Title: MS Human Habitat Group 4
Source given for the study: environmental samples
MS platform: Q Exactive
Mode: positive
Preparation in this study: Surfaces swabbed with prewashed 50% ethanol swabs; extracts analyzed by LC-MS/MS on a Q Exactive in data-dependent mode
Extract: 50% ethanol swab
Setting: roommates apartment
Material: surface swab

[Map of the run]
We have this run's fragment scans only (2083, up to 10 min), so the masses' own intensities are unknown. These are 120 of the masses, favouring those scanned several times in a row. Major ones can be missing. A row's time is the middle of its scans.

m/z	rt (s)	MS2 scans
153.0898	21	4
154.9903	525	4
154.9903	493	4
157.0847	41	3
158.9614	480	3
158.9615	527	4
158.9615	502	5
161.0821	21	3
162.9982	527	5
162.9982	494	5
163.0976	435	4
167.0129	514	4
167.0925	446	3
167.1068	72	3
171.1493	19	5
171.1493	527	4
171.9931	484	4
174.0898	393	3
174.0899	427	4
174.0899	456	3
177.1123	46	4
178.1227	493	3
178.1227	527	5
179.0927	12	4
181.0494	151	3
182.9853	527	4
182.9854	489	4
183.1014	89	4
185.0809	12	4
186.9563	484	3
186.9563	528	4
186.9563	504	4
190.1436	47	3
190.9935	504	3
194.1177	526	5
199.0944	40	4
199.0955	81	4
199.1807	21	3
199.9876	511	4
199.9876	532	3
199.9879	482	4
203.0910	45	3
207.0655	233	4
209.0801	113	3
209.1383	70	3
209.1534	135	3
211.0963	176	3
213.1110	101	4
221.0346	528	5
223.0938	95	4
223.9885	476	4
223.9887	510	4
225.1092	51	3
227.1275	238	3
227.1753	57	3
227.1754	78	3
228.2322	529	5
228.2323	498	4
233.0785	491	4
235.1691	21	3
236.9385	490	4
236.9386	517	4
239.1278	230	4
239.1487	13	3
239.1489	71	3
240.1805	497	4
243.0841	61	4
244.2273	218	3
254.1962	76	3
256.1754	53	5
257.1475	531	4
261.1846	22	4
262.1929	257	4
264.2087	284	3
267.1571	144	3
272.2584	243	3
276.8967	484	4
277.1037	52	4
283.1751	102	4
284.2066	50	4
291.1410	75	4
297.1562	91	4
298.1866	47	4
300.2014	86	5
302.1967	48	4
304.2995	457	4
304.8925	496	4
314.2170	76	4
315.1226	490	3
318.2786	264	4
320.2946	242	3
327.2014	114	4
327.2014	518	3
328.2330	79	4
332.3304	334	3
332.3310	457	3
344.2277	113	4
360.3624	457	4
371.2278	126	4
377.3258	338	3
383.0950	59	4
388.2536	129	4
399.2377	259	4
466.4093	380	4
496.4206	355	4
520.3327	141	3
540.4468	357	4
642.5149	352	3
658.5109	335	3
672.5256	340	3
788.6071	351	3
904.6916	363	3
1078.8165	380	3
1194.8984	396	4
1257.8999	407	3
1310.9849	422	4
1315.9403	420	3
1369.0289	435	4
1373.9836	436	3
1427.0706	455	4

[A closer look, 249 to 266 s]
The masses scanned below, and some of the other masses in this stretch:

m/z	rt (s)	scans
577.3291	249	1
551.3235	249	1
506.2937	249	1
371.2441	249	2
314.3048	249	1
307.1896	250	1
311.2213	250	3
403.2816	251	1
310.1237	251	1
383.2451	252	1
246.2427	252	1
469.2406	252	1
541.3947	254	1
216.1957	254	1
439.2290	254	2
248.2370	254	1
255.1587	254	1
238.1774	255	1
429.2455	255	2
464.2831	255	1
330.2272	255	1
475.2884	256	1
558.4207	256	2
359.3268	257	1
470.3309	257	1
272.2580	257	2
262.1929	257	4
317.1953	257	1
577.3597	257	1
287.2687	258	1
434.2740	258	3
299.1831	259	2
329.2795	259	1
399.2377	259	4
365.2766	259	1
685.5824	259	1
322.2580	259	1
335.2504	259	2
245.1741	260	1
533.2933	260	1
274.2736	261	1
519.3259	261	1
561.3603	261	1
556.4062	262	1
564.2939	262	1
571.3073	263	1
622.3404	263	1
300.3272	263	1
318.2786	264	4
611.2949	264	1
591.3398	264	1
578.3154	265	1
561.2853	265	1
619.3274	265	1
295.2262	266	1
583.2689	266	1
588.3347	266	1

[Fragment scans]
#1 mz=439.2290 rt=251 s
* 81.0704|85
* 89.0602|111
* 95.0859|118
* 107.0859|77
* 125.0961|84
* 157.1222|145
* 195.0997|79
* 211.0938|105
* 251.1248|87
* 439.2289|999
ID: Ion C21H36NaO8+, likely [M+Na]+ of C21H36O8; structure open. A better scan would help confirm this.
Annotated peaks: 439.2289 C21H36NaO8+ (precursor); 251.1248 C12H20NaO4+; 211.0938 C9H16NaO4+; 195.0997 C9H16NaO3+; 157.1222 C9H17O2+; 125.0961 C8H13O+; 107.0859 C8H11+; 95.0859 C7H11+; 89.0602 C4H9O2+; 81.0704 C6H9+

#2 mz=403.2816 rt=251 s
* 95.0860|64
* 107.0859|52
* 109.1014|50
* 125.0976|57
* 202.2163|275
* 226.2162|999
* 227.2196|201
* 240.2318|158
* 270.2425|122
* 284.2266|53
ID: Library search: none. No confident formula. By mass alone: 109.1014 C8H13+, 107.0859 C8H11+, 95.0860 C7H11+.

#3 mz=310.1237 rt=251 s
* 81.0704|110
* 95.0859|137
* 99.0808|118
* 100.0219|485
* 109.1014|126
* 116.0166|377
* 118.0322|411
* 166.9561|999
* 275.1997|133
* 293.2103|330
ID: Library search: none. No confident formula. By mass alone: 109.1014 C8H13+, 99.0808 C6H11O+, 95.0859 C7H11+, 81.0704 C6H9+.

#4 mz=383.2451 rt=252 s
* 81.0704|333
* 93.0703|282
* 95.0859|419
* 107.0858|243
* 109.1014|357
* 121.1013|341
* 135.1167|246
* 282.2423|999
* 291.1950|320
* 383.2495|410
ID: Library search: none. No confident formula. By mass alone: 135.1167 C10H15+, 121.1013 C9H13+, 109.1014 C8H13+, 107.0858 C8H11+, 95.0859 C7H11+, 93.0703 C7H9+, 81.0704 C6H9+.

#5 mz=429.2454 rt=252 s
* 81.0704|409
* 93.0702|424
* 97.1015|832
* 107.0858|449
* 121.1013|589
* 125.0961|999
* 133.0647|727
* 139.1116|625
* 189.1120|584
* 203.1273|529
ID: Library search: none. Candidate ion formulas, none certain: C20H38NaO8+, score 0.21. By mass alone: 125.0961 C8H13O+, 121.1013 C9H13+, 107.0858 C8H11+, 97.1015 C7H13+, 93.0702 C7H9+, 81.0704 C6H9+.

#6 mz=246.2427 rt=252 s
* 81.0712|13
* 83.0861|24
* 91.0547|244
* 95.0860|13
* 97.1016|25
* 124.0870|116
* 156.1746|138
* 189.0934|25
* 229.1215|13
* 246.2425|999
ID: Ion C14H32NO2+, likely [M+H]+ of C14H31NO2; structure open.

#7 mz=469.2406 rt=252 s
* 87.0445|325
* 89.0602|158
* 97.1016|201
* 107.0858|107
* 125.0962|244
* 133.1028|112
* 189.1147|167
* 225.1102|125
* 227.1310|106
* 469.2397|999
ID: Ion C22H38NaO9+, likely [M+Na]+ of C22H38O9; structure open. A better scan would help confirm this.
Annotated peaks: 469.2397 C22H38NaO9+ (precursor); 225.1102 C10H18NaO4+; 125.0962 C8H13O+; 107.0858 C8H11+; 97.1016 C7H13+; 89.0602 C4H9O2+; 87.0445 C4H7O2+

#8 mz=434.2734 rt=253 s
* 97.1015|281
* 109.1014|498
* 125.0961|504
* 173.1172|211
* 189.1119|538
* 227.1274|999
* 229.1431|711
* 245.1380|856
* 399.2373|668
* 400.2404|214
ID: Elutes with scan 1, and together they fit one molecule, C21H36O8, as [M+Na]+ there and [M+NH4]+ here. The ion is then C21H40NO8+.
Annotated peaks: 399.2373 C21H35O7+ loss of H2O + NH3; 245.1380 C12H21O5+; 229.1431 C12H21O4+; 227.1274 C12H19O4+; 189.1119 C9H17O4+; 173.1172 C9H17O3+; 125.0961 C8H13O+; 109.1014 C8H13+; 97.1015 C7H13+

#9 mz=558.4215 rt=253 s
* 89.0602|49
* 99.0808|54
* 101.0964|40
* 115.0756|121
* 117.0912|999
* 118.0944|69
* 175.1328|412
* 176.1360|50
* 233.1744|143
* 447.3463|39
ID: Tentatively PPG (9), CC(O)COC(C)COC(C)COC(C)COC(C)COC(C)COC(C)COC(C)COC(C)CO (C27H56O10, [M+NH4]+). Likely class: Organooxygen compounds.
Annotated peaks: 233.1744 C12H25O4+; 175.1328 C9H19O3+; 117.0912 C6H13O2+; 115.0756 C6H11O2+; 101.0964 C6H13O+; 99.0808 C6H11O+; 89.0602 C4H9O2+
Structure candidates for C27H56O10 [M+NH4]+, most likely first: PPG (9), CC(O)COC(C)COC(C)COC(C)COC(C)COC(C)COC(C)COC(C)COC(C)CO: 0.67; not listed: 0.33

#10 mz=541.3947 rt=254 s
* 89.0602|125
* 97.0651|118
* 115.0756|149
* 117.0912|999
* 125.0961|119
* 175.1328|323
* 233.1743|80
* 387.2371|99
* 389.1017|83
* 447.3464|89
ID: Appears at about the same time as scan 9, and together they fit one molecule, C27H56O10, as [M+NH4]+ there and [M+H]+ here. Tentatively PPG (9), CC(O)COC(C)COC(C)COC(C)COC(C)COC(C)COC(C)COC(C)COC(C)CO or a related isomer (C27H56O10, [M+H]+).
Annotated peaks: 233.1743 C12H25O4+; 175.1328 C9H19O3+; 125.0961 C8H13O+; 117.0912 C6H13O2+; 115.0756 C6H11O2+; 97.0651 C6H9O+; 89.0602 C4H9O2+
Structure candidates for C27H56O10 [M+H]+, most likely first: PPG (9), CC(O)COC(C)COC(C)COC(C)COC(C)COC(C)COC(C)COC(C)COC(C)CO: 0.33; not listed: 0.67

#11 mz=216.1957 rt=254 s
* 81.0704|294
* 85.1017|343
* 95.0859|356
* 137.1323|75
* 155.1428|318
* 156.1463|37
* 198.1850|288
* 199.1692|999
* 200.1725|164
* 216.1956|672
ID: Tentatively NAE 10:0, CCCCCCCCCC(=O)NCCO or a related isomer (C12H25NO2, [M+H]+). Likely class: Organonitrogen compounds.
Annotated peaks: 216.1956 C12H26NO2+ (precursor); 199.1692 C12H23O2+ loss of NH3; 198.1850 C12H24NO+ loss of H2O; 155.1428 C10H19O+ loss of C2H7NO; 137.1323 C10H17+; 95.0859 C7H11+; 85.1017 C6H13+; 81.0704 C6H9+
Structure candidates for C12H25NO2 [M+H]+, most likely first: NAE 10:0, CCCCCCCCCC(=O)NCCO: 0.39; 2-aminoethyl decanoate, CCCCCCCCCC(=O)OCCN: 0.07; not listed: 0.54

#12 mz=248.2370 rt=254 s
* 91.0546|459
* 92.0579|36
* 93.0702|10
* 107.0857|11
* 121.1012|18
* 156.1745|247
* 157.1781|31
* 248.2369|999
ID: The ion is C17H30N+. Likely class: Benzene and substituted derivatives.
Annotated peaks: 248.2369 C17H30N+ (precursor); 156.1745 C10H22N+ loss of C7H8; 91.0546 C7H7+

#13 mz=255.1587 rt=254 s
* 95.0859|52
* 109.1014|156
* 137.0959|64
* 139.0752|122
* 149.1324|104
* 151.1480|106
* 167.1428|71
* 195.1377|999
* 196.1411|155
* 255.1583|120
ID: The ion is C14H23O4+.
Annotated peaks: 255.1583 C14H23O4+ (precursor); 195.1377 C12H19O2+ loss of C2H4O2; 167.1428 C11H19O+ loss of C3H4O3; 151.1480 C11H19+; 149.1324 C11H17+; 139.0752 C8H11O2+; 137.0959 C9H13O+; 109.1014 C8H13+; 95.0859 C7H11+

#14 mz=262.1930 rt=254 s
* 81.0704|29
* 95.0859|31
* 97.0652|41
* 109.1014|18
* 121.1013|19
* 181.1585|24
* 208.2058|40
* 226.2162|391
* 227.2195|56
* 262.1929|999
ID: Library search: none. No confident formula. Precursor loses HCl to 226.2162. By mass alone: 97.0652 C6H9O+, 95.0859 C7H11+, 81.0704 C6H9+.

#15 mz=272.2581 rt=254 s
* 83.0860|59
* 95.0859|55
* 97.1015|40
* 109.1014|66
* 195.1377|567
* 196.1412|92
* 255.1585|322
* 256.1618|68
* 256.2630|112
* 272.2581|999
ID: Ion C16H34NO2+, likely [M+NH4]+ of C16H30O2; structure open.

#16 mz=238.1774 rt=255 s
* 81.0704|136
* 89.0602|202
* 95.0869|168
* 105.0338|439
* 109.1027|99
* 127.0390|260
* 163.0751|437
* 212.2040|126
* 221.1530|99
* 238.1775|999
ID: Appears at about the same time as scan 11, and together they fit one molecule, C12H25NO2, as [M+H]+ there and [M+Na]+ here. The ion is then C12H25NNaO2+.

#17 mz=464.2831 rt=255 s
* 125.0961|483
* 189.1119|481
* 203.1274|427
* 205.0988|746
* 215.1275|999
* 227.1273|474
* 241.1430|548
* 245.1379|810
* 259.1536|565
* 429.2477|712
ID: The ion is C22H42NO9+.
Annotated peaks: 429.2477 C22H37O8+ loss of H2O + NH3; 259.1536 C13H23O5+; 245.1379 C12H21O5+; 241.1430 C13H21O4+; 227.1273 C12H19O4+; 215.1275 C11H19O4+; 203.1274 C10H19O4+; 189.1119 C9H17O4+; 125.0961 C8H13O+

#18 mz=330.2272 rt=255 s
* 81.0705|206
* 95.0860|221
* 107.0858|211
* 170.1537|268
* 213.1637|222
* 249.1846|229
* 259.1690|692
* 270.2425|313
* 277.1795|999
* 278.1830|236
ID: The ion is C17H32NO5+.
Annotated peaks: 277.1795 C17H25O3+ loss of 2 H2O + NH3; 259.1690 C17H23O2+; 249.1846 C16H25O2+; 213.1637 C16H21+; 170.1537 C10H20NO+; 107.0858 C8H11+; 95.0860 C7H11+; 81.0705 C6H9+

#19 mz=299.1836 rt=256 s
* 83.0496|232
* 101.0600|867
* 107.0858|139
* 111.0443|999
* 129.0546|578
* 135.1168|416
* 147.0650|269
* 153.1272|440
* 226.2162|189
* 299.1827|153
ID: The ion is C16H27O5+.
Annotated peaks: 299.1827 C16H27O5+ (precursor); 153.1272 C10H17O+; 147.0650 C6H11O4+; 135.1168 C10H15+; 129.0546 C6H9O3+; 111.0443 C6H7O2+; 107.0858 C8H11+; 101.0600 C5H9O2+; 83.0496 C5H7O+

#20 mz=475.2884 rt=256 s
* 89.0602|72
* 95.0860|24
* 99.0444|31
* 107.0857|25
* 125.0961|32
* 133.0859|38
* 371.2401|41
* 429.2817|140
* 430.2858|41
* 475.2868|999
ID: Ion formula probably C22H44NaO9+. Another ion of the same compound would help confirm this.
Annotated peaks: 475.2868 C22H44NaO9+ (precursor); 429.2817 C21H42NaO7+ loss of CH2O2; 371.2401 C18H36NaO6+; 125.0961 C8H13O+; 107.0857 C8H11+; 99.0444 C5H7O2+; 95.0860 C7H11+; 89.0602 C4H9O2+

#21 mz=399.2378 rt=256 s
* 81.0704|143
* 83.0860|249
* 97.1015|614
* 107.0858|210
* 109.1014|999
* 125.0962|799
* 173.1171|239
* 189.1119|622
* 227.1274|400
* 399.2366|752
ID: Comes out with scan 1, and together they fit one molecule, C21H36O8, as [M+Na]+ there and [M+H-H2O]+ here. That would make the ion C21H35O7+.
Annotated peaks: 399.2366 C21H35O7+ (precursor); 227.1274 C12H19O4+; 189.1119 C9H17O4+; 173.1171 C9H17O3+; 125.0962 C8H13O+; 109.1014 C8H13+; 107.0858 C8H11+; 97.1015 C7H13+; 83.0860 C6H11+; 81.0704 C6H9+

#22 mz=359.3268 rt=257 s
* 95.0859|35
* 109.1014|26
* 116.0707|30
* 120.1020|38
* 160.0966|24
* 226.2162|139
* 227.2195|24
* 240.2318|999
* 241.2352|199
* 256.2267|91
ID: [M]+ of C20H43N2O3; probably CCCCCCCCCCCC(=O)NCCC[N+](C)(C)CC(O)CO or a near isomer. Likely class: Fatty Acyls.
Annotated peaks: 256.2267 C15H30NO2+; 240.2318 C15H30NO+; 226.2162 C14H28NO+

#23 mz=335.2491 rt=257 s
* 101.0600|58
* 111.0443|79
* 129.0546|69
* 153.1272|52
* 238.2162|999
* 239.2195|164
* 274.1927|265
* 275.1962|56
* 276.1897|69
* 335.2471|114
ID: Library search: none. No confident formula. By mass alone: 129.0546 C6H9O3+, 111.0443 C6H7O2+, 101.0600 C5H9O2+.

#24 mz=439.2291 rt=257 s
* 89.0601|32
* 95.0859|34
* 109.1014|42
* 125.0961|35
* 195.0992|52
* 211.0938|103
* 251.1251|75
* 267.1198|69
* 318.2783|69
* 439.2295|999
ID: Ion C21H36NaO8+, likely [M+Na]+ of C21H36O8; structure open. A better scan would help confirm this.
Annotated peaks: 439.2295 C21H36NaO8+ (precursor); 267.1198 C12H20NaO5+; 251.1251 C12H20NaO4+; 211.0938 C9H16NaO4+; 195.0992 C9H16NaO3+; 125.0961 C8H13O+; 109.1014 C8H13+; 95.0859 C7H11+; 89.0601 C4H9O2+

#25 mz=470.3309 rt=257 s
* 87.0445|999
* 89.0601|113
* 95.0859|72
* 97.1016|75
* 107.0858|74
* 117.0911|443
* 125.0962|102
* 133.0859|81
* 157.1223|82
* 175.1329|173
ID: Ion C22H48NO9+, likely [M+NH4]+ of C22H44O9; structure open. Likely class: Organooxygen compounds.
Annotated peaks: 175.1329 C9H19O3+; 157.1223 C9H17O2+; 125.0962 C8H13O+; 117.0911 C6H13O2+; 107.0858 C8H11+; 97.1016 C7H13+; 95.0859 C7H11+; 89.0601 C4H9O2+; 87.0445 C4H7O2+

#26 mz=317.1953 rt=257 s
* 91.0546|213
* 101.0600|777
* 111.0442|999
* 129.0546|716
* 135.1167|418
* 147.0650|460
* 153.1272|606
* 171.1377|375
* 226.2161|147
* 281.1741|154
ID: Ion C16H29O6+, likely [M+H]+ of C16H28O6; structure open.
Annotated peaks: 281.1741 C16H25O4+ loss of 2 H2O; 171.1377 C10H19O2+; 153.1272 C10H17O+; 147.0650 C6H11O4+; 135.1167 C10H15+; 129.0546 C6H9O3+; 111.0442 C6H7O2+; 101.0600 C5H9O2+; 91.0546 C7H7+

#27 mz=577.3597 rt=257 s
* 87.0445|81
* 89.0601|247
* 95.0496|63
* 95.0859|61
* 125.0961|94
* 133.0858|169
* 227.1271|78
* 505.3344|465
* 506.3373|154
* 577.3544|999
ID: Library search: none. No confident formula. By mass alone: 125.0961 C8H13O+, 95.0859 C7H11+, 95.0496 C6H7O+, 89.0601 C4H9O2+, 87.0445 C4H7O2+. Possible markers: 89.0601 (polyethylene glycol unit).

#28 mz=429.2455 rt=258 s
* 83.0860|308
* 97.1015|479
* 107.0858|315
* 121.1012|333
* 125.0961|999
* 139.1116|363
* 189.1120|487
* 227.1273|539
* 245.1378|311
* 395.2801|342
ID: The ion is C22H37O8+.
Annotated peaks: 245.1378 C12H21O5+; 227.1273 C12H19O4+; 189.1120 C9H17O4+; 139.1116 C9H15O+; 125.0961 C8H13O+; 121.1012 C9H13+; 107.0858 C8H11+; 97.1015 C7H13+; 83.0860 C6H11+

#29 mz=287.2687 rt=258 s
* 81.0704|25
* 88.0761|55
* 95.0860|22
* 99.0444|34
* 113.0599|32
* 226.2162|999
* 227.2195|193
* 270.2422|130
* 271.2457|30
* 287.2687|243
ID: Ion C16H35N2O2+, likely [M+H]+ of C16H34N2O2; structure open.
Annotated peaks: 287.2687 C16H35N2O2+ (precursor); 270.2422 C16H32NO2+ loss of NH3; 226.2162 C14H28NO+ loss of C2H7NO; 88.0761 C4H10NO+

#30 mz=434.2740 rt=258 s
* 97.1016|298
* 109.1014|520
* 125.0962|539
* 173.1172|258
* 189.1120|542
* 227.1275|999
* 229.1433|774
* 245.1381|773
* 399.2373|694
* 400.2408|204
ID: Appears at about the same time as scan 1, and together they fit one molecule, C21H36O8, as [M+Na]+ there and [M+NH4]+ here. So this ion is probably C21H40NO8+.
Annotated peaks: 399.2373 C21H35O7+ loss of H2O + NH3; 245.1381 C12H21O5+; 229.1433 C12H21O4+; 227.1275 C12H19O4+; 189.1120 C9H17O4+; 173.1172 C9H17O3+; 125.0962 C8H13O+; 109.1014 C8H13+; 97.1016 C7H13+

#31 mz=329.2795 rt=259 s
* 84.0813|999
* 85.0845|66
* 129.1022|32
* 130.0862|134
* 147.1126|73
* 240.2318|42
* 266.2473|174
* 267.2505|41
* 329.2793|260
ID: Level 2: Lauroyl Lysine | C18H36N2O3 | [M+H]+ | CCCCCCCCCCCC(=O)NCCCCC(N)C(=O)O Alternative with the same formula: Lys-C12:0. Compound class: Organic acids and derivatives / Carboxylic acids and derivatives.
Annotated peaks: 329.2793 C18H37N2O3+ (precursor); 266.2473 C17H32NO+ loss of CH5NO2; 147.1126 C6H15N2O2+; 130.0862 C6H12NO2+; 129.1022 C6H13N2O+; 84.0813 C5H10N+

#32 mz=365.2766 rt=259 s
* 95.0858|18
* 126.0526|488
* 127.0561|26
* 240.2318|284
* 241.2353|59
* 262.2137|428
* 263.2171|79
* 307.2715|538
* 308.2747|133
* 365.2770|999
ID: [M+Na]+ of C19H38N2O3: Lauramidopropyl betaine, CCCCCCCCCCCC(=O)NCCC[N+](C)(C)CC(=O)[O-], or an isomer much like it. Likely class: Carboxylic acids and derivatives.
Annotated peaks: 365.2770 C19H38N2NaO3+ (precursor); 307.2715 C17H36N2NaO+ loss of C2H2O2; 262.2137 C15H29NNaO+; 240.2318 C15H30NO+; 126.0526 C4H9NNaO2+

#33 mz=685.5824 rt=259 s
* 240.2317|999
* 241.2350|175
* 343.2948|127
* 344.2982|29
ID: The ion is C38H77N4O6+.
Annotated peaks: 343.2948 C19H39N2O3+; 240.2317 C15H30NO+

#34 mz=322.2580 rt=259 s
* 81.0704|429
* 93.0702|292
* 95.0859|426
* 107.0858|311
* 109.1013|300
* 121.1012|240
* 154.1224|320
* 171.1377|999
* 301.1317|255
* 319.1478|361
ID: Ion formula probably C16H36NO5+. This spectrum alone may not be enough to confirm it.
Annotated peaks: 171.1377 C10H19O2+; 154.1224 C9H16NO+; 121.1012 C9H13+; 109.1013 C8H13+; 107.0858 C8H11+; 95.0859 C7H11+; 93.0702 C7H9+; 81.0704 C6H9+

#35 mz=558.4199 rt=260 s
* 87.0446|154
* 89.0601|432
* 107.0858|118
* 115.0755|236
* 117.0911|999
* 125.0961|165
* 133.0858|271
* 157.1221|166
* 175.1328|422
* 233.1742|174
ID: Ion C27H60NO10+, likely [M+NH4]+ of C27H56O10; structure open. A better scan would help confirm this.
Annotated peaks: 233.1742 C12H25O4+; 175.1328 C9H19O3+; 157.1221 C9H17O2+; 125.0961 C8H13O+; 117.0911 C6H13O2+; 115.0755 C6H11O2+; 107.0858 C8H11+; 89.0601 C4H9O2+; 87.0446 C4H7O2+
Structure candidates for C27H56O10 [M+NH4]+, most likely first: PPG (9), CC(O)COC(C)COC(C)COC(C)COC(C)COC(C)COC(C)COC(C)COC(C)CO: 0.16; not listed: 0.84

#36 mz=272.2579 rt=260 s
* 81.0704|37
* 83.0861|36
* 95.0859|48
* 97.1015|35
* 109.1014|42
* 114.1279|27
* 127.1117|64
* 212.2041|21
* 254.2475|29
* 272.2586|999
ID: The ion is C16H34NO2+.
Annotated peaks: 272.2586 C16H34NO2+ (precursor); 254.2475 C16H32NO+ loss of H2O; 127.1117 C8H15O+; 109.1014 C8H13+; 97.1015 C7H13+; 95.0859 C7H11+; 83.0861 C6H11+; 81.0704 C6H9+

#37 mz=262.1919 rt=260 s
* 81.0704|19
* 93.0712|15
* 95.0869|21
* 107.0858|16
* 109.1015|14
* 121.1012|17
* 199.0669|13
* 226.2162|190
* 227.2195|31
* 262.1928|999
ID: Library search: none. No confident formula. Precursor loses HCl to 226.2162. By mass alone: 121.1012 C9H13+, 109.1015 C8H13+, 107.0858 C8H11+, 81.0704 C6H9+.

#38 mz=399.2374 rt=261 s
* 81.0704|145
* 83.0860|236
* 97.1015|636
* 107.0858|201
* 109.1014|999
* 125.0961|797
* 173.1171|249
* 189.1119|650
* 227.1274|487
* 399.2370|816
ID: Elutes with scan 1, and together they fit one molecule, C21H36O8, as [M+Na]+ there and [M+H-H2O]+ here. So this ion is probably C21H35O7+.
Annotated peaks: 399.2370 C21H35O7+ (precursor); 227.1274 C12H19O4+; 189.1119 C9H17O4+; 173.1171 C9H17O3+; 125.0961 C8H13O+; 109.1014 C8H13+; 107.0858 C8H11+; 97.1015 C7H13+; 83.0860 C6H11+; 81.0704 C6H9+

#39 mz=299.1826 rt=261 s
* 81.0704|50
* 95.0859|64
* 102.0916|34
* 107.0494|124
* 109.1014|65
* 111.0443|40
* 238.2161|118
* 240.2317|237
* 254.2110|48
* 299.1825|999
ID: Ion formula probably C14H28NaO5+. Another ion of the same compound would help confirm this.

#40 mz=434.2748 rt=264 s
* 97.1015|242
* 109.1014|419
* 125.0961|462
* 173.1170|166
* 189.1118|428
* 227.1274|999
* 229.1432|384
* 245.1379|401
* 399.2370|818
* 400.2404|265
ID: This mass peaks at the same time as that of scan 1, and together they fit one molecule, C21H36O8, as [M+Na]+ there and [M+NH4]+ here. So this ion is probably C21H40NO8+.
Annotated peaks: 399.2370 C21H35O7+ loss of H2O + NH3; 245.1379 C12H21O5+; 229.1432 C12H21O4+; 227.1274 C12H19O4+; 189.1118 C9H17O4+; 173.1170 C9H17O3+; 125.0961 C8H13O+; 109.1014 C8H13+; 97.1015 C7H13+

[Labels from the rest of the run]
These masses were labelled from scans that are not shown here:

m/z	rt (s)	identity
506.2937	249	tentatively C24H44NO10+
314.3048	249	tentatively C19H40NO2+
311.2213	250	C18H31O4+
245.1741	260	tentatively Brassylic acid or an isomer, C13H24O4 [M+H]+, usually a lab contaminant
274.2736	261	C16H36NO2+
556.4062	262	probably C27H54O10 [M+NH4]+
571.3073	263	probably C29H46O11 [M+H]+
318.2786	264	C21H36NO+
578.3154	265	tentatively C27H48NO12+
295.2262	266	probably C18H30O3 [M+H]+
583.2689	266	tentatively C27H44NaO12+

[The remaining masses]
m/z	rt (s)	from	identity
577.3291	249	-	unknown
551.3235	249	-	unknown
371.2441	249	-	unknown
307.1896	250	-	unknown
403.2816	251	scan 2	unknown
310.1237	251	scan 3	unknown
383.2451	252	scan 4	unknown
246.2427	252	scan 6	probably C14H31NO2 [M+H]+
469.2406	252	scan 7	probably C22H38O9 [M+Na]+
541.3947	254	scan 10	tentatively PPG (9) or an isomer, C27H56O10 [M+H]+, usually a lab contaminant
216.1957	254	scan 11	tentatively NAE 10:0 or an isomer, C12H25NO2 [M+H]+
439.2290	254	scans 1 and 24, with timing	probably [M+Na]+ of the molecule that gives 434.2740 (C21H36O8)
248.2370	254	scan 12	C17H30N+
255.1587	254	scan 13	C14H23O4+
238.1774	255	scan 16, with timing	probably [M+Na]+ of the molecule that gives 216.1957 (tentatively NAE 10:0 or an isomer)
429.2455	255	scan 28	C22H37O8+
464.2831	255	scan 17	C22H42NO9+
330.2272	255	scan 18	C17H32NO5+
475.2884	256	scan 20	tentatively C22H44NaO9+
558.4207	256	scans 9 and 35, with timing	probably [M+NH4]+ of the molecule that gives 541.3947 (tentatively PPG (9) or an isomer), usually a lab contaminant
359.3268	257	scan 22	likely CCCCCCCCCCCC(=O)NCCC[N+](C)(C)CC(O)CO or an isomer, C20H43N2O3 [M]+, usually a lab contaminant
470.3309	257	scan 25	probably C22H44O9 [M+NH4]+
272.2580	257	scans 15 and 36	probably C16H30O2 [M+NH4]+
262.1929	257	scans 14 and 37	unknown
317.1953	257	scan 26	probably C16H28O6 [M+H]+
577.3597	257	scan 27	unknown
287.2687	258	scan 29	probably C16H34N2O2 [M+H]+
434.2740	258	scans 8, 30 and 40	probably C21H36O8 [M+NH4]+
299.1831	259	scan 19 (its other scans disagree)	C16H27O5+
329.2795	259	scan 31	putatively Lauroyl Lysine or an isomer, C18H36N2O3 [M+H]+
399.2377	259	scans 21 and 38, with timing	probably [M+H-H2O]+ of the molecule that gives 434.2740 (C21H36O8)
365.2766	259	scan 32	Lauramidopropyl betaine or an isomer, C19H38N2O3 [M+Na]+, usually a lab contaminant
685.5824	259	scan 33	C38H77N4O6+
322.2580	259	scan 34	tentatively C16H36NO5+
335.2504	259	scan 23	unknown
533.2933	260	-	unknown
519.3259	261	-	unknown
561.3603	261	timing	probably [M+Na]+ of the molecule that gives 556.4062 (C27H54O10)
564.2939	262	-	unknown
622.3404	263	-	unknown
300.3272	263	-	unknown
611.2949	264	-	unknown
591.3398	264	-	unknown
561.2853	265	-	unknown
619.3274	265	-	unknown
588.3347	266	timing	probably [M+NH4]+ of the molecule that gives 571.3073 (C29H46O11)

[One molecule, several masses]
- At 254 s, 2 masses probably come from one molecule, tentatively PPG (9) or an isomer (C27H56O10), usually a lab contaminant: 541.3947 [M+H]+ and 558.4207 [M+NH4]+.
- At 254 s, 2 masses probably come from one molecule, tentatively NAE 10:0 or an isomer (C12H25NO2): 216.1957 [M+H]+ and 238.1774 [M+Na]+.
- At 258 s, 3 masses probably come from one molecule, C21H36O8: 434.2740 [M+NH4]+, 439.2290 [M+Na]+ and 399.2377 [M+H-H2O]+.
- At 262 s, 2 masses probably come from one molecule, C27H54O10: 556.4062 [M+NH4]+ and 561.3603 [M+Na]+.
- At 263 s, 2 masses probably come from one molecule, C29H46O11: 571.3073 [M+H]+ and 588.3347 [M+NH4]+.